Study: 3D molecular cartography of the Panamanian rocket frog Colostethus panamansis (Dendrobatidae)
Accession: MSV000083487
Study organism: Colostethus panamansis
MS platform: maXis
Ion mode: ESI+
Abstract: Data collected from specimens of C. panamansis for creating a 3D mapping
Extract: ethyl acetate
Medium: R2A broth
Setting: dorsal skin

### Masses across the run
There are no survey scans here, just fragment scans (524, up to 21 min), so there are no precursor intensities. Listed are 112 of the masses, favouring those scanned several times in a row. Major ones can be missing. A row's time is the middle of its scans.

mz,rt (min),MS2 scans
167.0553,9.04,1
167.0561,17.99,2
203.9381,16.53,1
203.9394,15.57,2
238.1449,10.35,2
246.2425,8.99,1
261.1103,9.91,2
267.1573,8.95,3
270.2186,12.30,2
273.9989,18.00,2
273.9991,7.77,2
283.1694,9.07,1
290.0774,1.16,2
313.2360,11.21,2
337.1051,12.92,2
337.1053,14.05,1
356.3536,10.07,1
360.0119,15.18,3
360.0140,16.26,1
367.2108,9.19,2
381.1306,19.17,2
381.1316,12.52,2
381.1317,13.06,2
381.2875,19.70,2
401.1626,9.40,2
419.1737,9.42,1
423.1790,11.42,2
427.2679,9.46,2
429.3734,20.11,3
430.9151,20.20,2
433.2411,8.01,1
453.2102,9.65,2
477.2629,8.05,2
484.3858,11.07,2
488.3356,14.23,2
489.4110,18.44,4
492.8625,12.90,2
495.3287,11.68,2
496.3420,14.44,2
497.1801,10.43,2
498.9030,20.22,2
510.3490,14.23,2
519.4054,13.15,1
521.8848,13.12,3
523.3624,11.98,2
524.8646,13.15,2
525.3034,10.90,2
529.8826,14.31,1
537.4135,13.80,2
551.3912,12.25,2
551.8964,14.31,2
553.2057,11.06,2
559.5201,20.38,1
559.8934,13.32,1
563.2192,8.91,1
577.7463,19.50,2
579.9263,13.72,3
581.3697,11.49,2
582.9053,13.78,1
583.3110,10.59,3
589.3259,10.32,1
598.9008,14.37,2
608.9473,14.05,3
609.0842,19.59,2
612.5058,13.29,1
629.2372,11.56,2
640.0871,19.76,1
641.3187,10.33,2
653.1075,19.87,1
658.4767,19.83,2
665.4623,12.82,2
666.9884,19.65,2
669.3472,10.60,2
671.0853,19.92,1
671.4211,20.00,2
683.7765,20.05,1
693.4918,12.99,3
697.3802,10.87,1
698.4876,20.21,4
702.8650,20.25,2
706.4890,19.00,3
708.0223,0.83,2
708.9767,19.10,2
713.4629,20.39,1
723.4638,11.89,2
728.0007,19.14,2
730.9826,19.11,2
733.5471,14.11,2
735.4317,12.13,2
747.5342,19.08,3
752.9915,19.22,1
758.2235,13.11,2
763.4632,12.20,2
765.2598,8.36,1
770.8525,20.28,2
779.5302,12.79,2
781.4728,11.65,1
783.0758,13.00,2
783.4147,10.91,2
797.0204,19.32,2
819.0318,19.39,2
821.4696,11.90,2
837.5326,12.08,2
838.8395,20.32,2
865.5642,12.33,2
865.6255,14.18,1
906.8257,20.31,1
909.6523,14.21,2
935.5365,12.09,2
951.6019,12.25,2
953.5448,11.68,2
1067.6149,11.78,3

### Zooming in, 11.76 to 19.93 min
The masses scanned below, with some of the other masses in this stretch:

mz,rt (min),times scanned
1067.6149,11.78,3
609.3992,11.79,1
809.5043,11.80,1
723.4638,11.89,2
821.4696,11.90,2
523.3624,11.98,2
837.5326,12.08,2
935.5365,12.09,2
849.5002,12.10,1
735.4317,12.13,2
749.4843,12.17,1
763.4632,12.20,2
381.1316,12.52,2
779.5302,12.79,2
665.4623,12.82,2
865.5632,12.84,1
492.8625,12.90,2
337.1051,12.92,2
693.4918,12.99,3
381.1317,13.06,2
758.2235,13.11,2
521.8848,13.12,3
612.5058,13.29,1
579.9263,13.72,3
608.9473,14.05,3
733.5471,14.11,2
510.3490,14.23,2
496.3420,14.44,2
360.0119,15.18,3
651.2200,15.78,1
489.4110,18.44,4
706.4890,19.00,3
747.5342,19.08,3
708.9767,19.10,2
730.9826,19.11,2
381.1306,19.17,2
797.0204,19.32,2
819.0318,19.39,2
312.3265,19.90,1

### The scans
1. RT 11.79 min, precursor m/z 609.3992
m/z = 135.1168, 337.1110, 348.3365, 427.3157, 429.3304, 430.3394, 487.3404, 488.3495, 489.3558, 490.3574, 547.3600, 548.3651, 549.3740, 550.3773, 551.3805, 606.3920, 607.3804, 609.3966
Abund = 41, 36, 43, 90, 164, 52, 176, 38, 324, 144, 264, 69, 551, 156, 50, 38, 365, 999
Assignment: Ion formula probably C32H58NaO9+. Confidence 0.53.
Assigned peaks: m/z 135.1168 C10H15+; m/z 427.3157 C26H44NaO3+; m/z 429.3304 C26H46NaO3+; m/z 549.3740 C30H54NaO7+ loss of C2H4O2; m/z 609.3966 C32H58NaO9+ (precursor)

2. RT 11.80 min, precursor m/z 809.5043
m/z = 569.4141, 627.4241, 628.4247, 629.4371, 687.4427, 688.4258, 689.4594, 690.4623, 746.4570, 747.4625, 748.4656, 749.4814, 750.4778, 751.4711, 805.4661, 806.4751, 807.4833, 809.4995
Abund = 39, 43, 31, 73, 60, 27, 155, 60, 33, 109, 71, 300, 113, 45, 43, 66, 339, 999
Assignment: Neutral losses: C2H4O2 to 749.4814, C6H12O6 to 629.4371.

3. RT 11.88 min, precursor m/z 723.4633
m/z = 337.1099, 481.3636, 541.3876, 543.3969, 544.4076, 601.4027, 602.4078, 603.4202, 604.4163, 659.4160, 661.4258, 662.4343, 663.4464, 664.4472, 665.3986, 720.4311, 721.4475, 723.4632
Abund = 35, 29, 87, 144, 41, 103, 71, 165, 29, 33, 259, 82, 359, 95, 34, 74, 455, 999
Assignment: Tentative formulas, best first: C47H63O6+, score 0.14. Neutral losses: C2H4O2 to 663.4464, C6H12O6 to 543.3969.

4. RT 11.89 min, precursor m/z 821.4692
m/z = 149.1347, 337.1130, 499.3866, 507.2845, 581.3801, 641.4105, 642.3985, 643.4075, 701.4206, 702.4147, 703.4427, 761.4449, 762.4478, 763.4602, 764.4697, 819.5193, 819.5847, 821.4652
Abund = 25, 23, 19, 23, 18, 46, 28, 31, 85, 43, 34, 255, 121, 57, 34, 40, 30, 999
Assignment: Ion formula probably C42H70NaO14+. Confidence 0.58.
Assigned peaks: m/z 499.3866 C34H52NaO+; m/z 507.2845 C24H43O11+; m/z 581.3801 C34H54NaO6+; m/z 761.4449 C40H66NaO12+ loss of C2H4O2; m/z 821.4652 C42H70NaO14+ (precursor)

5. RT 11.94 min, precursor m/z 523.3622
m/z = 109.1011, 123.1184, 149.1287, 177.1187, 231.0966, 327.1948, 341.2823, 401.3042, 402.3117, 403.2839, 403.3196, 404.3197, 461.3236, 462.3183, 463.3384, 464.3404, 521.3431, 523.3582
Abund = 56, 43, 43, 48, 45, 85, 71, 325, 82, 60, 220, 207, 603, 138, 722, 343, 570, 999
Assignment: Neutral losses: C2H4O2 to 463.3384. Fragments with one fitting formula: 123.1184 C9H15+.

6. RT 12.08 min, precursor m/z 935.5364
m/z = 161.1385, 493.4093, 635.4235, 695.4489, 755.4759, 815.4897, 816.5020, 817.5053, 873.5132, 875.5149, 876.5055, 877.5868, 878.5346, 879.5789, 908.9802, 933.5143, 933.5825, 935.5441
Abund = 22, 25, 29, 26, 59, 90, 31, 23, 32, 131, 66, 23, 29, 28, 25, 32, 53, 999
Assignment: Neutral losses: C2H4O2 to 875.5149, C6H12O6 to 755.4759.

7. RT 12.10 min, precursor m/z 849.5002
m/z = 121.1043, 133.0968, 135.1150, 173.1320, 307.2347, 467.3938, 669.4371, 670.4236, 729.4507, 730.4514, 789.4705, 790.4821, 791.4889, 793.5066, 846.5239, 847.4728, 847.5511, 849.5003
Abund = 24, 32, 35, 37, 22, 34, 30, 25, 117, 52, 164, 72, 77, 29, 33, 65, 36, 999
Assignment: Neutral losses: C6H12O6 to 669.4371.

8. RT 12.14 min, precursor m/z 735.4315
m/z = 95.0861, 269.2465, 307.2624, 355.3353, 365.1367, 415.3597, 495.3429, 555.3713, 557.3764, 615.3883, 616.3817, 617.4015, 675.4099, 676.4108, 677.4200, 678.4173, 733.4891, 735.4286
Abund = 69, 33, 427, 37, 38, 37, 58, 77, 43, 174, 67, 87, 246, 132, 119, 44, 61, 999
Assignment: Neutral losses: C2H4O2 to 675.4099, C6H12O6 to 555.3713. Fragments with one fitting formula: 95.0861 C7H11+.

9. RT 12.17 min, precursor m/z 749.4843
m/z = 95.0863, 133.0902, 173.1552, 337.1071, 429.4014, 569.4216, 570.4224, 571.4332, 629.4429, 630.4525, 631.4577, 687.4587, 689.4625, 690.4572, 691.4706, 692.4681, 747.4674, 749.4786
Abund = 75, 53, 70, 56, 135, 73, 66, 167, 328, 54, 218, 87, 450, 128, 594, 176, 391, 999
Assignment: Neutral losses: C2H4O2 to 689.4625, C6H12O6 to 569.4216. Fragments with one fitting formula: 95.0863 C7H11+.

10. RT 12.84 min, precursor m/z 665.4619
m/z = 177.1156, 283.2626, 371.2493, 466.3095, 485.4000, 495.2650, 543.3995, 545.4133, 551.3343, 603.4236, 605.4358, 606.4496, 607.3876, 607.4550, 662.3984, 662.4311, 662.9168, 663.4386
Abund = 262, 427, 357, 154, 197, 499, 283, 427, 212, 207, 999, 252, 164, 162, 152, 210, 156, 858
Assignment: Ion formula probably C42H64O4P+. What was isolated is the M+2 isotope of that ion.

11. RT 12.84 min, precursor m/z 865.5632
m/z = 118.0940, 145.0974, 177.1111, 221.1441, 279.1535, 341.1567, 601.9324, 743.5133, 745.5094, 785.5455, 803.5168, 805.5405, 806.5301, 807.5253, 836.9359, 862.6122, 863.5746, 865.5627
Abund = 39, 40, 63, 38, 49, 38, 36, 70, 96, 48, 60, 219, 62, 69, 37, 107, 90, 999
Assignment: Neutral losses: C2H4O2 to 805.5405.

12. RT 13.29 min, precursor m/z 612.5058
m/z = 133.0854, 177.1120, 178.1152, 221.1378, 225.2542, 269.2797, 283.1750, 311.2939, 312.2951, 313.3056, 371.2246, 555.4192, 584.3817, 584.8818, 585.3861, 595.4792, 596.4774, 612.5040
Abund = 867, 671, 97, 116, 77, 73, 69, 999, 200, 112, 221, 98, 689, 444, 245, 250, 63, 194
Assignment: [M+NH4]+ of C32H66O9; a weak lead is CCCCCCCCCCCCCCCCOCCOCCOCCOCCOCCOCCOCCOCCO or something close to it. Confidence 0.51.
Assigned peaks: m/z 283.1750 C12H27O7+; m/z 311.2939 C20H39O2+; m/z 371.2246 C16H35O9+; m/z 595.4792 C32H67O9+ loss of NH3; m/z 596.4774 C31H66NO9+ loss of CH4; m/z 612.5040 C32H70NO9+ (precursor)
Chance of each structure for C32H66O9 [M+NH4]+: CCCCCCCCCCCCCCCCOCCOCCOCCOCCOCCOCCOCCOCCO: 20%; something else: 80%

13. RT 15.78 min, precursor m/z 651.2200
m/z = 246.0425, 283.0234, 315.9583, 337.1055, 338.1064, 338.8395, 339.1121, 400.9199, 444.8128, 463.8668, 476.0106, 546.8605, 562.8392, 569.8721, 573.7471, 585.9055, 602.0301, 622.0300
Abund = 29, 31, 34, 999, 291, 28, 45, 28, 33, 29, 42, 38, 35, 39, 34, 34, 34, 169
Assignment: Composition C36H36NaO10+; not identified further. This scan alone may not settle the call. Confidence 0.93.

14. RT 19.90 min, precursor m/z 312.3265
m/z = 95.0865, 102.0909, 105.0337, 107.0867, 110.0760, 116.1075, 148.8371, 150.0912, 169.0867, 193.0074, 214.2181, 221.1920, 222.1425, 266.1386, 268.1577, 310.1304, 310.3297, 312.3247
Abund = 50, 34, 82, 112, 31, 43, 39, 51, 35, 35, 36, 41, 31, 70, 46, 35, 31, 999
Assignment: Fragments with one fitting formula: 107.0867 C8H11+, 95.0865 C7H11+.

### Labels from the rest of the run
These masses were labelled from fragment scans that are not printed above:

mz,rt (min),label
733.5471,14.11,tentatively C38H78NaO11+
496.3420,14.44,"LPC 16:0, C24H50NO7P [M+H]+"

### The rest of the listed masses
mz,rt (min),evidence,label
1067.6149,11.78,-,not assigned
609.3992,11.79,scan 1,tentatively C32H58NaO9+
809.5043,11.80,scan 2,not assigned
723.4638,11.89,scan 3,not assigned
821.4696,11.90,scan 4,tentatively C42H70NaO14+
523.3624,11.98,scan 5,not assigned
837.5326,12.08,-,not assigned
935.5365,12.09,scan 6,not assigned
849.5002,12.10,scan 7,not assigned
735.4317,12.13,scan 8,not assigned
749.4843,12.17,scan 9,not assigned
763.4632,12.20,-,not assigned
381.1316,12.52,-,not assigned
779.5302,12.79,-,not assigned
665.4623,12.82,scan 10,perhaps an isotope peak of C42H64O4P+
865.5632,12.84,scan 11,not assigned
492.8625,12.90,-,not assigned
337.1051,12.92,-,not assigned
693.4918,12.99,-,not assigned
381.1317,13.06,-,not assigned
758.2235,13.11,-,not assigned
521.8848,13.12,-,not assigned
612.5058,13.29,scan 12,"tentatively CCCCCCCCCCCCCCCCOCCOCCOCCOCCOCCOCCOCCOCCO or an isomer, C32H66O9 [M+NH4]+, usually a lab contaminant"
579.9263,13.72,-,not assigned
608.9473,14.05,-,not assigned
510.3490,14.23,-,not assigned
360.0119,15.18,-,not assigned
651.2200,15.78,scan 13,probably C36H36NaO10+
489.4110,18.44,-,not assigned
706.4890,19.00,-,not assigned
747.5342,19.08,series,"likely a PEG-type polymer or detergent, in a series 44.026 Da apart in neutral mass"
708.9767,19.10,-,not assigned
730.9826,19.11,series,"likely a PEG-type polymer or detergent, in a series 44.026 Da apart in neutral mass"
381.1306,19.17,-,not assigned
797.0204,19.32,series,"likely a PEG-type polymer or detergent, in a series 44.026 Da apart in neutral mass"
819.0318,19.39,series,"likely a PEG-type polymer or detergent, in a series 44.026 Da apart in neutral mass"
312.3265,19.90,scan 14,not assigned